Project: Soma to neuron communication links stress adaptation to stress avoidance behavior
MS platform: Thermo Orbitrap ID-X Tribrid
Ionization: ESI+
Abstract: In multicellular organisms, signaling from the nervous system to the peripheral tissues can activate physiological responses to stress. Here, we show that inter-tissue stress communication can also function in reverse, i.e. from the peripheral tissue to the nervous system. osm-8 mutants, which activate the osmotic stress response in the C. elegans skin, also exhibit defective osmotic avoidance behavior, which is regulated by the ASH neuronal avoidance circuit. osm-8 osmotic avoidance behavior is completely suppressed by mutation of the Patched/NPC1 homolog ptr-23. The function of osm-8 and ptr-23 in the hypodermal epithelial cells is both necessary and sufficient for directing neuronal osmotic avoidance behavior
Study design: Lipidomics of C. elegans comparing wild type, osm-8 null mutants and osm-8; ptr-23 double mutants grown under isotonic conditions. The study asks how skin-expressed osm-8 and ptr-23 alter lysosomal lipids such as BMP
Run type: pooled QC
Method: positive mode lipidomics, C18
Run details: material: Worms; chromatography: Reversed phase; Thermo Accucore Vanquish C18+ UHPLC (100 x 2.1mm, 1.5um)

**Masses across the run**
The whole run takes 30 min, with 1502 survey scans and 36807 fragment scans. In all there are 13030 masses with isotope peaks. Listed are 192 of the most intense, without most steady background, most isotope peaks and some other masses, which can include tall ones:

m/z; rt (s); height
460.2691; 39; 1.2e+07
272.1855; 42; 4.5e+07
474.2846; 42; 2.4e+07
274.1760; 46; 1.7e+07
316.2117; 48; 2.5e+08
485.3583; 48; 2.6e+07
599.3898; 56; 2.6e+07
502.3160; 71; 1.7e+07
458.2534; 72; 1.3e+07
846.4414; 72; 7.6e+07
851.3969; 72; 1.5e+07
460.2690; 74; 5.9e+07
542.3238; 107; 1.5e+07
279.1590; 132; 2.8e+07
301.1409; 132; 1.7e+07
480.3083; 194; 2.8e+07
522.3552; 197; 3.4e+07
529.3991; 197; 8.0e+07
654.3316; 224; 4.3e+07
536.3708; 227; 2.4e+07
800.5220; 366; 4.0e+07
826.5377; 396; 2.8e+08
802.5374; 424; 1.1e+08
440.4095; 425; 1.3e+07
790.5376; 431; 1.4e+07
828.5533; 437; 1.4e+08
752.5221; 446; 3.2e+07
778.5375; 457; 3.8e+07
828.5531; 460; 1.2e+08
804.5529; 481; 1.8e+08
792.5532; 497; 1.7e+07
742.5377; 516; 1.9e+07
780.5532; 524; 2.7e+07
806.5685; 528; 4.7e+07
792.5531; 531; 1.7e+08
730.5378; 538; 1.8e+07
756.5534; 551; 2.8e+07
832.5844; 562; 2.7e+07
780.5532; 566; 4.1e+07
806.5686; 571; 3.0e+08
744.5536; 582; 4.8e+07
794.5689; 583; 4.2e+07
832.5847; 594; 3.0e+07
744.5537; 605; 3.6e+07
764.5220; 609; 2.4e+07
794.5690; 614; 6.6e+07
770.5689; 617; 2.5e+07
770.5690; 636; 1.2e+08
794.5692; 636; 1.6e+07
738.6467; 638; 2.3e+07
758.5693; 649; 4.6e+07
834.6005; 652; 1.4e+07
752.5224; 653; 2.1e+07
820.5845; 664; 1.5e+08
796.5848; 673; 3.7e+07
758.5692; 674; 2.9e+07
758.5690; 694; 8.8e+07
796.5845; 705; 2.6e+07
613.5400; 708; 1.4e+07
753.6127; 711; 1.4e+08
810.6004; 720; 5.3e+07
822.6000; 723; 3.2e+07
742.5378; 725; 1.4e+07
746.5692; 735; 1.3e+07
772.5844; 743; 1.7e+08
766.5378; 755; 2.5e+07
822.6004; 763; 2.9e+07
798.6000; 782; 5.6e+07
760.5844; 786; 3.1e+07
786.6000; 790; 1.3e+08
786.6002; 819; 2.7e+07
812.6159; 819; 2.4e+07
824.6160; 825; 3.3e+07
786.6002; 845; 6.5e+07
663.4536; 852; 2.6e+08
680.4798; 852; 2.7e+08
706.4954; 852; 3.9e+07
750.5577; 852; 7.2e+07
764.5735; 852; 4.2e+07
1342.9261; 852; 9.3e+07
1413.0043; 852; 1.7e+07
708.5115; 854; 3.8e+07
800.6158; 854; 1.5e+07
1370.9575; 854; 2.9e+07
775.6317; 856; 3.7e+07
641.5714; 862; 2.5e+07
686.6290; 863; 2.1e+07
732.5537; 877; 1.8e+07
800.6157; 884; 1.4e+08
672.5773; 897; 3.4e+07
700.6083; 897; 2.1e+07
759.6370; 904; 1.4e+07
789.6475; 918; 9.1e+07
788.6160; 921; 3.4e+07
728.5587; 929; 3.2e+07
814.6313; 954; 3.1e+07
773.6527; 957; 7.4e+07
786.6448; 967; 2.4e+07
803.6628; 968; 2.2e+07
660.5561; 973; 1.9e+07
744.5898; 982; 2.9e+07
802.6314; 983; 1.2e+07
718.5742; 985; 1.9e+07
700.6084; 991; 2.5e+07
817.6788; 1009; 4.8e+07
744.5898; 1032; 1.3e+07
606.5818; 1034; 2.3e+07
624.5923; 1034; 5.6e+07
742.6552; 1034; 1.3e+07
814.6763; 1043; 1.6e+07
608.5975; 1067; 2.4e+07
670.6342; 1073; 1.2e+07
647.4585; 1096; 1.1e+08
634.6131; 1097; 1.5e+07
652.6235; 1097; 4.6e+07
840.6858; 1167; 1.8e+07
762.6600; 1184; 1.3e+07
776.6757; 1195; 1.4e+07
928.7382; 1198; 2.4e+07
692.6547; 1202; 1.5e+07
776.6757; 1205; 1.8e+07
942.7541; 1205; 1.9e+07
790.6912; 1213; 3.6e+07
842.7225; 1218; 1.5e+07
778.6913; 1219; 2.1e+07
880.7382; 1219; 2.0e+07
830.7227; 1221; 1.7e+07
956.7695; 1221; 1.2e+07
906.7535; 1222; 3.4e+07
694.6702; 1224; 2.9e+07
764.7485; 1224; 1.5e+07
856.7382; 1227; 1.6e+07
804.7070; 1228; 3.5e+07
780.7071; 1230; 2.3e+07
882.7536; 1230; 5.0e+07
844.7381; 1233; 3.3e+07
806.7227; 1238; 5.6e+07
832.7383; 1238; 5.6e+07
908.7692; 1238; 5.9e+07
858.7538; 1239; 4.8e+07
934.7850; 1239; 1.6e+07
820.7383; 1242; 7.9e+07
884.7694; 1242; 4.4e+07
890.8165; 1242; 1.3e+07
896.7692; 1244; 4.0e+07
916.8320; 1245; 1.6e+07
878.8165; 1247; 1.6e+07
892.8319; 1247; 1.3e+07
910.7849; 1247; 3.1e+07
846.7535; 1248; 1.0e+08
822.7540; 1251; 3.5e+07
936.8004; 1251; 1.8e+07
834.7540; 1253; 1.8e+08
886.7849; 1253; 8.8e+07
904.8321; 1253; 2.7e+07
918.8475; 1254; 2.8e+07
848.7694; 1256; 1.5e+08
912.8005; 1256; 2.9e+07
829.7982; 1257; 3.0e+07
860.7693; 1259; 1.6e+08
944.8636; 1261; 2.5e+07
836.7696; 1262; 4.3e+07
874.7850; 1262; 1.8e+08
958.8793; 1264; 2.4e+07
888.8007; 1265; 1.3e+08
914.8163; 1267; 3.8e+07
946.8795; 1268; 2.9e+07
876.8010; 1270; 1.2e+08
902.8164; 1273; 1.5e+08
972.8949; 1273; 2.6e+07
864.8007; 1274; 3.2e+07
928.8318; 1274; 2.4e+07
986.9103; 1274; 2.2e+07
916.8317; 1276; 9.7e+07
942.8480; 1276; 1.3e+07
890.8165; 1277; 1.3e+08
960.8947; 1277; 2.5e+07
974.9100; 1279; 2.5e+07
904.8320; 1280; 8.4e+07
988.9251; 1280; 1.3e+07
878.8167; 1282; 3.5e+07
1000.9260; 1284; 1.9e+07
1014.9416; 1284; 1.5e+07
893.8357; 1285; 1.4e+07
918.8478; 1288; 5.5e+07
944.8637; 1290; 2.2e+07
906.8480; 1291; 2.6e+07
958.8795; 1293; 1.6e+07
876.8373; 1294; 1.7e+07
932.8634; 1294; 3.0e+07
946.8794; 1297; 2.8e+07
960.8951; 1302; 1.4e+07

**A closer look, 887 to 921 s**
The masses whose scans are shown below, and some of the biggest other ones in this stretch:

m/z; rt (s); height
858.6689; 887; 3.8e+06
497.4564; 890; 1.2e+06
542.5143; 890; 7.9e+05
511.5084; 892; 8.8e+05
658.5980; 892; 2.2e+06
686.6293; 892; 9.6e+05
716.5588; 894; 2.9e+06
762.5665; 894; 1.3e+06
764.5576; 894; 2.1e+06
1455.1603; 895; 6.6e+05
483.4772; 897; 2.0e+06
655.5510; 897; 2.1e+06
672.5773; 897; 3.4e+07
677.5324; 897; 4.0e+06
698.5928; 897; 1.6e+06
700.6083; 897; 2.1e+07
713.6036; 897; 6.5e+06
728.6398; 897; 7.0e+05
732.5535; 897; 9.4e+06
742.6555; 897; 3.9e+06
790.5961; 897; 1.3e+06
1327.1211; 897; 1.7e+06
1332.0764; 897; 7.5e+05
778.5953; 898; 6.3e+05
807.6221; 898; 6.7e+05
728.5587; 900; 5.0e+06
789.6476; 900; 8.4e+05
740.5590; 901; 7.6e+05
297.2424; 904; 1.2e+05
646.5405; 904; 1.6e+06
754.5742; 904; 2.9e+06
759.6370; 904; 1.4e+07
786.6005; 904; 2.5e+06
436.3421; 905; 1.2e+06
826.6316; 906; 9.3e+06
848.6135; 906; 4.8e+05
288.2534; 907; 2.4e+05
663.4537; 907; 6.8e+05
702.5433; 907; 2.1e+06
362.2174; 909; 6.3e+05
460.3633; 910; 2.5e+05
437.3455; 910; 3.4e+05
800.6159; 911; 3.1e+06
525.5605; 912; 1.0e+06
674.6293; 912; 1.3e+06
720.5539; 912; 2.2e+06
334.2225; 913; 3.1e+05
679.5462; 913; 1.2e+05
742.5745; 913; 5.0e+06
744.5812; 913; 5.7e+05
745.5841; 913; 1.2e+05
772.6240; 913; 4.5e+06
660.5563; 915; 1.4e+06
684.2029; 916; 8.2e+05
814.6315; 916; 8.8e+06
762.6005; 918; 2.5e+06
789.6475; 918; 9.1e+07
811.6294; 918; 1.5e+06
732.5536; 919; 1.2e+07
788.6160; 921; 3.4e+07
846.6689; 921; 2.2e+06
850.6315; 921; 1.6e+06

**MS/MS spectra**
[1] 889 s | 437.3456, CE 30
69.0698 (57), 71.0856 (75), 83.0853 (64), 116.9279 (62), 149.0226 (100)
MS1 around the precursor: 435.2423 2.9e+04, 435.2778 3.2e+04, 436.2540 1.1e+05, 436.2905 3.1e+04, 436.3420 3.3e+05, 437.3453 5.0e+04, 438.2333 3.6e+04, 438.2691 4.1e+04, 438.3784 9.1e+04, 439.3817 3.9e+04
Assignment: Likely formula C26H42O4 ([M+NH4]+, ion C26H46NO4+). Likely class: Benzene and substituted derivatives. What was isolated is the M+1 isotope of that ion.

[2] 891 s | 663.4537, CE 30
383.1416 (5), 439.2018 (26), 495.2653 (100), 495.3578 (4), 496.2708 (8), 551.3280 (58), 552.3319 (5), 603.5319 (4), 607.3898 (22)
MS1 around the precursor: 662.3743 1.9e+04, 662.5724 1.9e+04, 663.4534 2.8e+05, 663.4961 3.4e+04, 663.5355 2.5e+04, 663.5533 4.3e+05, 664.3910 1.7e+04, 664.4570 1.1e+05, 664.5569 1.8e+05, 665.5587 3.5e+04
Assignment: Putatively Tris(2,4-di-tert-butylphenyl)phosphate (C42H63O4P, [M+H]+): CC(C)(C)c1ccc(OP(=O)(Oc2ccc(C(C)(C)C)cc2C(C)(C)C)Oc2ccc(C(C)(C)C)cc2C(C)(C)C)c(C(C)(C)C)c1. Compound class: Organic acids and derivatives > Organic phosphoric acids and derivatives.
Fragment ions:
m/z 607.3898 C38H56O4P+ loss of C4H8
m/z 551.3280 C34H48O4P+
m/z 495.2653 C30H40O4P+
m/z 439.2018 C26H32O4P+

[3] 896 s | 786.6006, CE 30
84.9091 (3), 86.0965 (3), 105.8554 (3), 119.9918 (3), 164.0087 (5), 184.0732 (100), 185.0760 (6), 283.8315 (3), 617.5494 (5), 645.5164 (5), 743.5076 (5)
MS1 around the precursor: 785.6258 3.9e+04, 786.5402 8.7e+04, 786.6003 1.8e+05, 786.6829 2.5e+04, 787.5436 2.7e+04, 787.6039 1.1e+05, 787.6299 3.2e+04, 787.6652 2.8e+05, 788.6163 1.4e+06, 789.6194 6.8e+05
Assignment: PC 36:2, C44H84NO8P, [M+H]+; phosphatidylcholine by its class-specific fragments.
Fragment ions:
m/z 617.5494 C40H73O4+
m/z 184.0732 C5H15NO4P+

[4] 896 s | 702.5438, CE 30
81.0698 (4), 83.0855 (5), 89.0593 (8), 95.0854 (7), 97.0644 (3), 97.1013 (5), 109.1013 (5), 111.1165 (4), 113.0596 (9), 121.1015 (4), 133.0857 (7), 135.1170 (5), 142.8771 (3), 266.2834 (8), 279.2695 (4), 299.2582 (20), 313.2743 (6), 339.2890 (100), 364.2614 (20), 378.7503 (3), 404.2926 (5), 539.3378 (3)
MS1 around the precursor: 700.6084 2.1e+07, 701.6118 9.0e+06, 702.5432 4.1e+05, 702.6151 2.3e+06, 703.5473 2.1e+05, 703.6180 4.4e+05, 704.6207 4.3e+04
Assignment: Likely formula C39H76NO7P ([M+H]+, ion C39H77NO7P+). Likely class: Glycerophospholipids.
Fragment ions:
m/z 404.2926 C21H43NO4P+
m/z 364.2614 C18H39NO4P+
m/z 339.2890 C21H39O3+
m/z 299.2582 C18H35O3+
m/z 266.2834 C18H36N+
m/z 135.1170 C10H15+
m/z 113.0596 C6H9O2+
m/z 109.1013 C8H13+
m/z 97.1013 C7H13+
m/z 95.0854 C7H11+
m/z 83.0855 C6H11+
m/z 81.0698 C6H9+

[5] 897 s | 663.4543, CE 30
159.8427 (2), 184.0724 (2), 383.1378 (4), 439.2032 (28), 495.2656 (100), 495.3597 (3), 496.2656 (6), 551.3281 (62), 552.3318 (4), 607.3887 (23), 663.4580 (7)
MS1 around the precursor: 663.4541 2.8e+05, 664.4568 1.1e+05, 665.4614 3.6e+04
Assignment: [M+H]+ of Tris(2,4-di-tert-butylphenyl)phosphate (C42H63O4P); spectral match. CC(C)(C)c1ccc(OP(=O)(Oc2ccc(C(C)(C)C)cc2C(C)(C)C)Oc2ccc(C(C)(C)C)cc2C(C)(C)C)c(C(C)(C)C)c1. Class: Organic phosphoric acids and derivatives.
Fragment ions:
m/z 663.4580 precursor
m/z 607.3887 C38H56O4P+ loss of C4H8
m/z 551.3281 C34H48O4P+
m/z 495.2656 C30H40O4P+
m/z 439.2032 C26H32O4P+

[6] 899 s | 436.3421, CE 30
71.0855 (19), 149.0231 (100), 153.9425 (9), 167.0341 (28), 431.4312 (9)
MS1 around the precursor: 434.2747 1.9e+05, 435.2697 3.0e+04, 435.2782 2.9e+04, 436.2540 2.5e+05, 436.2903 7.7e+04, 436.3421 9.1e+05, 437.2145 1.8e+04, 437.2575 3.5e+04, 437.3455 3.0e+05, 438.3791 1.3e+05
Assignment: Likely formula C26H42O4 ([M+NH4]+, ion C26H46NO4+). Likely class: Benzene and substituted derivatives.
Fragment ions:
m/z 167.0341 C8H7O4+
m/z 149.0231 C8H5O3+
m/z 71.0855 C5H11+
Structure candidates for C26H42O4 [M+NH4]+, most likely first:
0.11 Dinonyl phthalate, CCCCCCCCCOC(=O)c1ccccc1C(=O)OCCCCCCCCC
0.05 Octyl decyl phthalate, CCCCCCCCCCOC(=O)c1ccccc1C(=O)OCCCCCCCC
0.04 1-O-heptyl 2-O-undecyl benzene-1,2-dicarboxylate, CCCCCCCCCCCOC(=O)c1ccccc1C(=O)OCCCCCCC
0.03 bis(2-ethylheptyl) benzene-1,2-dicarboxylate, CCCCCC(CC)COC(=O)c1ccccc1C(=O)OCC(CC)CCCCC
0.77 none of these

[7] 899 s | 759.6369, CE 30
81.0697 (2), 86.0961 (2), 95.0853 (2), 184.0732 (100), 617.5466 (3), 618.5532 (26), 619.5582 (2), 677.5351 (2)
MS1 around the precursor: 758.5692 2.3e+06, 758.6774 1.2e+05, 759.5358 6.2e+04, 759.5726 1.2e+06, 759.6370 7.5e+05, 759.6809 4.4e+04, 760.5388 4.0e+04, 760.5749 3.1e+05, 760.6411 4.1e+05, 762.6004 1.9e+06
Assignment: Lipid SM 38:1;O2 (C43H87N2O6P, [M+H]+); chains and positions are not fixed.
Fragment ions:
m/z 184.0732 C5H15NO4P+

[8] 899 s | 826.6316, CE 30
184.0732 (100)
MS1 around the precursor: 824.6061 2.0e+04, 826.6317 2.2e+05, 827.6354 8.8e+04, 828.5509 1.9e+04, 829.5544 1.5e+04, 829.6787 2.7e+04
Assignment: Composition C47H89NO8P+; not identified further. Likely class: Glycerophospholipids.
Fragment ions:
m/z 184.0732 C5H15NO4P+

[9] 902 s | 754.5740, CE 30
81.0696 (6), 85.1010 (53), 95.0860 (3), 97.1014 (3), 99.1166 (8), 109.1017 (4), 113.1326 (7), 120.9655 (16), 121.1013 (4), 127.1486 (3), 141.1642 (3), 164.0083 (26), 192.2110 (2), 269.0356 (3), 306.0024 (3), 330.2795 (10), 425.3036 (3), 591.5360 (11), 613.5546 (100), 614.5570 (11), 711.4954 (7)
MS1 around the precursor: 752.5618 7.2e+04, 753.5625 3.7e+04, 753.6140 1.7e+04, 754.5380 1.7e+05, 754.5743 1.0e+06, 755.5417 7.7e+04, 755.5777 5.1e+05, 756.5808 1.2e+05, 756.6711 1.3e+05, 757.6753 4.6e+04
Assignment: Likely formula C43H80NO7P ([M+H]+, ion C43H81NO7P+). Likely class: Glycerophospholipids.
Fragment ions:
m/z 613.5546 C41H73O3+
m/z 591.5360 C41H69NO+•
m/z 121.1013 C9H13+
m/z 113.1326 C8H17+
m/z 109.1017 C8H13+
m/z 99.1166 C7H15+
m/z 85.1010 C6H13+
m/z 81.0696 C6H9+

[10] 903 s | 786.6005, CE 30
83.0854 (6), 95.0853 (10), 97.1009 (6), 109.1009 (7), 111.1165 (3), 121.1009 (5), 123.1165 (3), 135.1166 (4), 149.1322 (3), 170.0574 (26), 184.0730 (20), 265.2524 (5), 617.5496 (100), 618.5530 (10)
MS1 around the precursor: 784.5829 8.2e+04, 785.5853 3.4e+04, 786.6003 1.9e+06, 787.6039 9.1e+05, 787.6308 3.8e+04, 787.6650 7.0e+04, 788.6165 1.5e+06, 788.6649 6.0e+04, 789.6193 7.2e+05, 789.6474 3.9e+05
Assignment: Composition C44H85NO8P+; not identified further. Likely class: Glycerophospholipids.
Fragment ions:
m/z 617.5496 C40H73O4+
m/z 265.2524 C18H33O+
m/z 184.0730 C5H15NO4P+
m/z 170.0574 C4H13NO4P+
m/z 135.1166 C10H15+
m/z 121.1009 C9H13+
m/z 109.1009 C8H13+
m/z 97.1009 C7H13+
m/z 95.0853 C7H11+
m/z 83.0854 C6H11+

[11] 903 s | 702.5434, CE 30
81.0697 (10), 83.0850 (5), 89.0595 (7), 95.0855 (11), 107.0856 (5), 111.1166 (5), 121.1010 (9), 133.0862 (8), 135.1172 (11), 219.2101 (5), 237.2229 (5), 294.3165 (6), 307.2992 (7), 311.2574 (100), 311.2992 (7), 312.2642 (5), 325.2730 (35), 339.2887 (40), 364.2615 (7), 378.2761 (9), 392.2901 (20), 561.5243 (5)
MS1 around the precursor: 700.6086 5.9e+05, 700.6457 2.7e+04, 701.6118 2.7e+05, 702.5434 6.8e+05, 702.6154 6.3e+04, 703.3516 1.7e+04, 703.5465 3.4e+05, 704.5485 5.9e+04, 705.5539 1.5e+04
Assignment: Composition C39H77NO7P+; not identified further.
Fragment ions:
m/z 561.5243 C37H69O3+
m/z 378.2761 C19H41NO4P+
m/z 364.2615 C18H39NO4P+
m/z 339.2887 C21H39O3+
m/z 325.2730 C20H37O3+
m/z 311.2574 C19H35O3+
m/z 307.2992 C21H39O+
m/z 219.2101 C16H27+
m/z 135.1172 C10H15+
m/z 121.1010 C9H13+
m/z 111.1166 C8H15+
m/z 107.0856 C8H11+
m/z 95.0855 C7H11+
m/z 83.0850 C6H11+
m/z 81.0697 C6H9+

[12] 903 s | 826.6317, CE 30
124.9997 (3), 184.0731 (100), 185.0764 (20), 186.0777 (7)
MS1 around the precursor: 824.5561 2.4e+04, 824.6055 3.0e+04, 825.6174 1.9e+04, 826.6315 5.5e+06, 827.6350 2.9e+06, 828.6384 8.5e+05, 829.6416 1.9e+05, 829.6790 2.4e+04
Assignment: Likely formula C47H88NO8P ([M+H]+, ion C47H89NO8P+). Likely class: Glycerophospholipids.
Fragment ions:
m/z 184.0731 C5H15NO4P+

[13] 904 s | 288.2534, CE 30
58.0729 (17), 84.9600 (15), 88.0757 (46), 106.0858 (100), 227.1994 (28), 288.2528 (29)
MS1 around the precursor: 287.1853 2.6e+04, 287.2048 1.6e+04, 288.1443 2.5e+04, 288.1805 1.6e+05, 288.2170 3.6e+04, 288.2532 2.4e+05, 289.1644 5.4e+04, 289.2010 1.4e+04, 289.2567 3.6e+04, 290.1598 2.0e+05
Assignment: Lauryl diethanolamide, CCCCCCCCCCCC(=O)N(CCO)CCO or a close isomer (C16H33NO3, [M+H]+). Likely class: Fatty Acyls.
Fragment ions:
m/z 288.2528 precursor
m/z 227.1994 C14H27O2+ loss of C2H7NO
m/z 106.0858 C4H12NO2+
m/z 88.0757 C4H10NO+
Structure candidates for C16H33NO3 [M+H]+, most likely first:
0.16 Lauryl diethanolamide, CCCCCCCCCCCC(=O)N(CCO)CCO
0.84 none of these

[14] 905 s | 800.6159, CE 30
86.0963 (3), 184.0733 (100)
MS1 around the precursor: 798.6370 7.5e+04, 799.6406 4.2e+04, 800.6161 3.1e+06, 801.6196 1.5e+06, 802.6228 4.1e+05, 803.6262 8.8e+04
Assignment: Likely formula C45H86NO8P ([M+H]+, ion C45H87NO8P+). Likely class: Glycerophospholipids.
Fragment ions:
m/z 184.0733 C5H15NO4P+

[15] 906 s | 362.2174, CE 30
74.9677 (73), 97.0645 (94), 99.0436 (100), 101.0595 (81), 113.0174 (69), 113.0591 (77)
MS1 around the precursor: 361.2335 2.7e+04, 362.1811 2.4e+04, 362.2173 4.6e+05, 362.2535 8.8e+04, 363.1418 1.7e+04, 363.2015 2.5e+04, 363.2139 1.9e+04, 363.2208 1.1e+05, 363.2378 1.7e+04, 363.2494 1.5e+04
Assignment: Composition C17H32NO7+; not identified further.
Fragment ions:
m/z 113.0591 C6H9O2+
m/z 101.0595 C5H9O2+
m/z 99.0436 C5H7O2+
m/z 97.0645 C6H9O+
Structure candidates for C17H28O7 [M+NH4]+, most likely first:
0.11 [6-oxo-6-(2-prop-2-enoyloxyethoxy)hexyl] 6-hydroxyhexanoate, C=CC(=O)OCCOC(=O)CCCCCOC(=O)CCCCCO
0.04 C=CC(=O)OCCCOC(C1COC(C)(C)O1)C1COC(C)(C)O1
0.85 none of these

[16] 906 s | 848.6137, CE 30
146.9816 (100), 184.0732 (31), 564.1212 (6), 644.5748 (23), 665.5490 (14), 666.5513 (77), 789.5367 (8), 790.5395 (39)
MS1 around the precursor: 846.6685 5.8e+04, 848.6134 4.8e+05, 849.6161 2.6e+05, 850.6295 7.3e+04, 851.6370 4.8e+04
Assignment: Comes out with scan 12, and together they fit one molecule, C47H88NO8P, as [M+H]+ there and [M+Na]+ here. The ion is then C47H88NNaO8P+.
Fragment ions:
m/z 789.5367 C44H79NaO8P+ loss of C3H9N
m/z 665.5490 C44H73O4+
m/z 146.9816 C2H5NaO4P+

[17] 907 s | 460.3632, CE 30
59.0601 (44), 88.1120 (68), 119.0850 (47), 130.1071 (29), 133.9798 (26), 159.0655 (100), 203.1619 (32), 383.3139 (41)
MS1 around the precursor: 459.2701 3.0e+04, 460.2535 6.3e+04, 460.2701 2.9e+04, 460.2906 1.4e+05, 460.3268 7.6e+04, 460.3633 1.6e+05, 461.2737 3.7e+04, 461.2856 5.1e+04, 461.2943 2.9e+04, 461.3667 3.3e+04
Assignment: Composition C25H50NO6+; not identified further. Likely class: Glycerolipids.
Fragment ions:
m/z 383.3139 C23H43O4+ loss of C2H7NO2
m/z 159.0655 C7H11O4+
m/z 119.0850 C9H11+

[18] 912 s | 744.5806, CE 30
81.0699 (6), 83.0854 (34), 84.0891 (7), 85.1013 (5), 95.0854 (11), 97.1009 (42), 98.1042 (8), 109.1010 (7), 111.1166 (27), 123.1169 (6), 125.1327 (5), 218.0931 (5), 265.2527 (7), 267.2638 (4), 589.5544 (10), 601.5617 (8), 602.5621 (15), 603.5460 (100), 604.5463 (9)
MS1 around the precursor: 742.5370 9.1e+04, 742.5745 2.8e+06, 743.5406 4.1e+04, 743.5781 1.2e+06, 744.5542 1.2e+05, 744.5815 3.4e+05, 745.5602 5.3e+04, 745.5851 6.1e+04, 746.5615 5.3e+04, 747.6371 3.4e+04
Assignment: Ion formula probably C42H81NO7P+.

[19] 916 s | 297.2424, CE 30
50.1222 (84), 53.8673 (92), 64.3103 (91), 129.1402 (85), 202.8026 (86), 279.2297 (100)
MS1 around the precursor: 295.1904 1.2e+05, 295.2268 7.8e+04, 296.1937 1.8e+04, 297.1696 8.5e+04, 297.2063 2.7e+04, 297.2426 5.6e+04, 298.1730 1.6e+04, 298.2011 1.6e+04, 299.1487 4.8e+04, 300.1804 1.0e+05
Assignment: Ion formula probably C18H33O3+. May be an in-source fragment. Some main peaks are unassigned, so the spectrum may be mixed. The spectrum may be mixed.

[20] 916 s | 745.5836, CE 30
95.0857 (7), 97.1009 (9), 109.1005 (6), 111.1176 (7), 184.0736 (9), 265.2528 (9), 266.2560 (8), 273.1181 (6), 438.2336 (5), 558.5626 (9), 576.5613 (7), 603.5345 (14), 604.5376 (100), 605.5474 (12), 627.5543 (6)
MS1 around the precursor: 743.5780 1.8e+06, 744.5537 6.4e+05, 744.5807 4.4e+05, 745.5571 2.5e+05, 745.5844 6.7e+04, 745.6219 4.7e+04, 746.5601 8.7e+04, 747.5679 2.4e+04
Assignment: Ion formula probably C41H82N2O7P+. This ion alone may not settle the call. The spectrum may be mixed.

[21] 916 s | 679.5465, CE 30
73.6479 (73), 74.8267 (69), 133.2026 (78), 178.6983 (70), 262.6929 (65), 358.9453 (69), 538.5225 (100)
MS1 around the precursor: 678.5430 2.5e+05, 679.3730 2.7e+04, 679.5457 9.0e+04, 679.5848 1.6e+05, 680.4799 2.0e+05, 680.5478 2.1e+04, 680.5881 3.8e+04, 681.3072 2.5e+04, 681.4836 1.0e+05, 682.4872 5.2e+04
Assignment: Composition C37H77NO7P+; not identified further. What was isolated is the M+1 isotope of that ion. The spectrum may be mixed.

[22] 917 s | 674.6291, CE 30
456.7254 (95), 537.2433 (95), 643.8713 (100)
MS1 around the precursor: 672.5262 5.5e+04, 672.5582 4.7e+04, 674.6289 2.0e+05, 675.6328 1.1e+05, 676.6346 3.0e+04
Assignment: Ion formula probably C40H84NO6+. This ion alone may not settle the call. Some main peaks are unassigned, so the spectrum may be mixed.

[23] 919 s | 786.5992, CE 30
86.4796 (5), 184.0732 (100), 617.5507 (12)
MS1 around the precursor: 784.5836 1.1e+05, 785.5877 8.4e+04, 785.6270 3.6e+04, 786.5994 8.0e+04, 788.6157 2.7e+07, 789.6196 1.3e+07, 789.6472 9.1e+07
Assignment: Composition C44H85NO8P+; not identified further. Likely class: Glycerophospholipids. This scan alone may not settle the call.
Fragment ions:
m/z 617.5507 C40H73O4+
m/z 184.0732 C5H15NO4P+

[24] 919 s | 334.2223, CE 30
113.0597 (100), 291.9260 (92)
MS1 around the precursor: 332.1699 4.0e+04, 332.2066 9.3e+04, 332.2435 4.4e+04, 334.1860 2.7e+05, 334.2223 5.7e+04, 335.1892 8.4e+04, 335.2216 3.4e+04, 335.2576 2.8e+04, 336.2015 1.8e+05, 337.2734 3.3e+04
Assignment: Composition C16H32NO6+; not identified further. This scan alone may not settle the call. The spectrum may be mixed.
Fragment ions:
m/z 113.0597 C6H9O2+

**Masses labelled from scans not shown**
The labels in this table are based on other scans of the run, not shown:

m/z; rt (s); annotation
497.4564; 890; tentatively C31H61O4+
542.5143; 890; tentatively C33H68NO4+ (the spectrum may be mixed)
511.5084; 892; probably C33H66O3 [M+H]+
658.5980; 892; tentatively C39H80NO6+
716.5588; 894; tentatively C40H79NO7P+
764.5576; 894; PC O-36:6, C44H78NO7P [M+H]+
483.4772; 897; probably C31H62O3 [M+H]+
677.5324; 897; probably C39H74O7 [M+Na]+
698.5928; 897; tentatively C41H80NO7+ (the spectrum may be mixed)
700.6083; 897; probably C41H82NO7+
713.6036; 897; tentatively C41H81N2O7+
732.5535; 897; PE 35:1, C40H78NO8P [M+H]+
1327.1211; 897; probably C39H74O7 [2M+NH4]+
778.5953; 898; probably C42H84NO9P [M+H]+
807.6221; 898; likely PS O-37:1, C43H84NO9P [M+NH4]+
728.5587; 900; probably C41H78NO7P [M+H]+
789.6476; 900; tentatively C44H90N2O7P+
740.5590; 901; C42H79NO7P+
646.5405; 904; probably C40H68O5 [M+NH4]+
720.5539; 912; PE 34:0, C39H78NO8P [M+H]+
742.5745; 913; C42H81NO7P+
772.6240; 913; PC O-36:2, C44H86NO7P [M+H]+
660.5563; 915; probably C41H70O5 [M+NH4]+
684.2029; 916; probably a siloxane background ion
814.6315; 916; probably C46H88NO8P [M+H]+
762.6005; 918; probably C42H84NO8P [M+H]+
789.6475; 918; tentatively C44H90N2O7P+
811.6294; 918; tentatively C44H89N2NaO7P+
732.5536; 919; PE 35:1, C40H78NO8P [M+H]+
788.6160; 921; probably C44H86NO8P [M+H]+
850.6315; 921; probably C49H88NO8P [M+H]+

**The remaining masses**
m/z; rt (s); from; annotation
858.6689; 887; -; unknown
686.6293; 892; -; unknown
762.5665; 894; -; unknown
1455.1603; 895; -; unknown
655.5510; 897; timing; probably [M+H]+ of the molecule that gives 677.5324 (C39H74O7)
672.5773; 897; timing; probably [M+NH4]+ of the molecule that gives 677.5324 (C39H74O7)
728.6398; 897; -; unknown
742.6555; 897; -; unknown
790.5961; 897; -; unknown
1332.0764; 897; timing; probably [2M+Na]+ of the molecule that gives 677.5324 (C39H74O7)
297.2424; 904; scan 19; tentatively C18H33O3+ (the spectrum may be mixed)
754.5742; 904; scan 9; probably C43H80NO7P [M+H]+
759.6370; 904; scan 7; SM 38:1;O2, C43H87N2O6P [M+H]+
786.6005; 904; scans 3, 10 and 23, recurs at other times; PC 36:2, C44H84NO8P [M+H]+ (perhaps background, or a peak's tail)
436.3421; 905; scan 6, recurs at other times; probably C26H42O4 [M+NH4]+ (perhaps background, or a peak's tail)
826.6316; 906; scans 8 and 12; probably C47H88NO8P [M+H]+
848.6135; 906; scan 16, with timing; probably [M+Na]+ of the molecule that gives 826.6316 (C47H88NO8P)
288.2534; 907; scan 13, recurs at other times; Lauryl diethanolamide or an isomer, C16H33NO3 [M+H]+, usually a lab contaminant (perhaps background, or a peak's tail)
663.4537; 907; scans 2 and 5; putatively Tris(2,4-di-tert-butylphenyl)phosphate, C42H63O4P [M+H]+, usually a lab contaminant
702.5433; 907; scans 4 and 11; probably C39H76NO7P [M+H]+
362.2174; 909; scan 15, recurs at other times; C17H32NO7+ (perhaps background, or a peak's tail)
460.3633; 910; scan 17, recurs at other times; C25H50NO6+ (perhaps background, or a peak's tail)
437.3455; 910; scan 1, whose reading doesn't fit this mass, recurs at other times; unknown (perhaps background, or a peak's tail)
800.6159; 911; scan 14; probably C45H86NO8P [M+H]+
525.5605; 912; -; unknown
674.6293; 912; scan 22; tentatively C40H84NO6+ (the spectrum may be mixed)
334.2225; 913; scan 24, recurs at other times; probably C16H32NO6+ (the spectrum may be mixed) (perhaps background, or a peak's tail)
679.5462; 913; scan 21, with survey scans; probably an isotope peak of 678.5435
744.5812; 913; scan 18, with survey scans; probably an isotope peak of 742.5745
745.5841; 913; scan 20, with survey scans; probably an isotope peak of 742.5745, and not the ion that its scan alone suggests
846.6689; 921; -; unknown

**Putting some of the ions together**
- At 897 s, 4 masses probably come from one molecule, C39H74O7: 677.5324 [M+Na]+, 655.5510 [M+H]+, 672.5773 [M+NH4]+ and 1332.0764 [2M+Na]+.
- At 906 s, 2 masses probably come from one molecule, C47H88NO8P: 826.6316 [M+H]+ and 848.6135 [M+Na]+.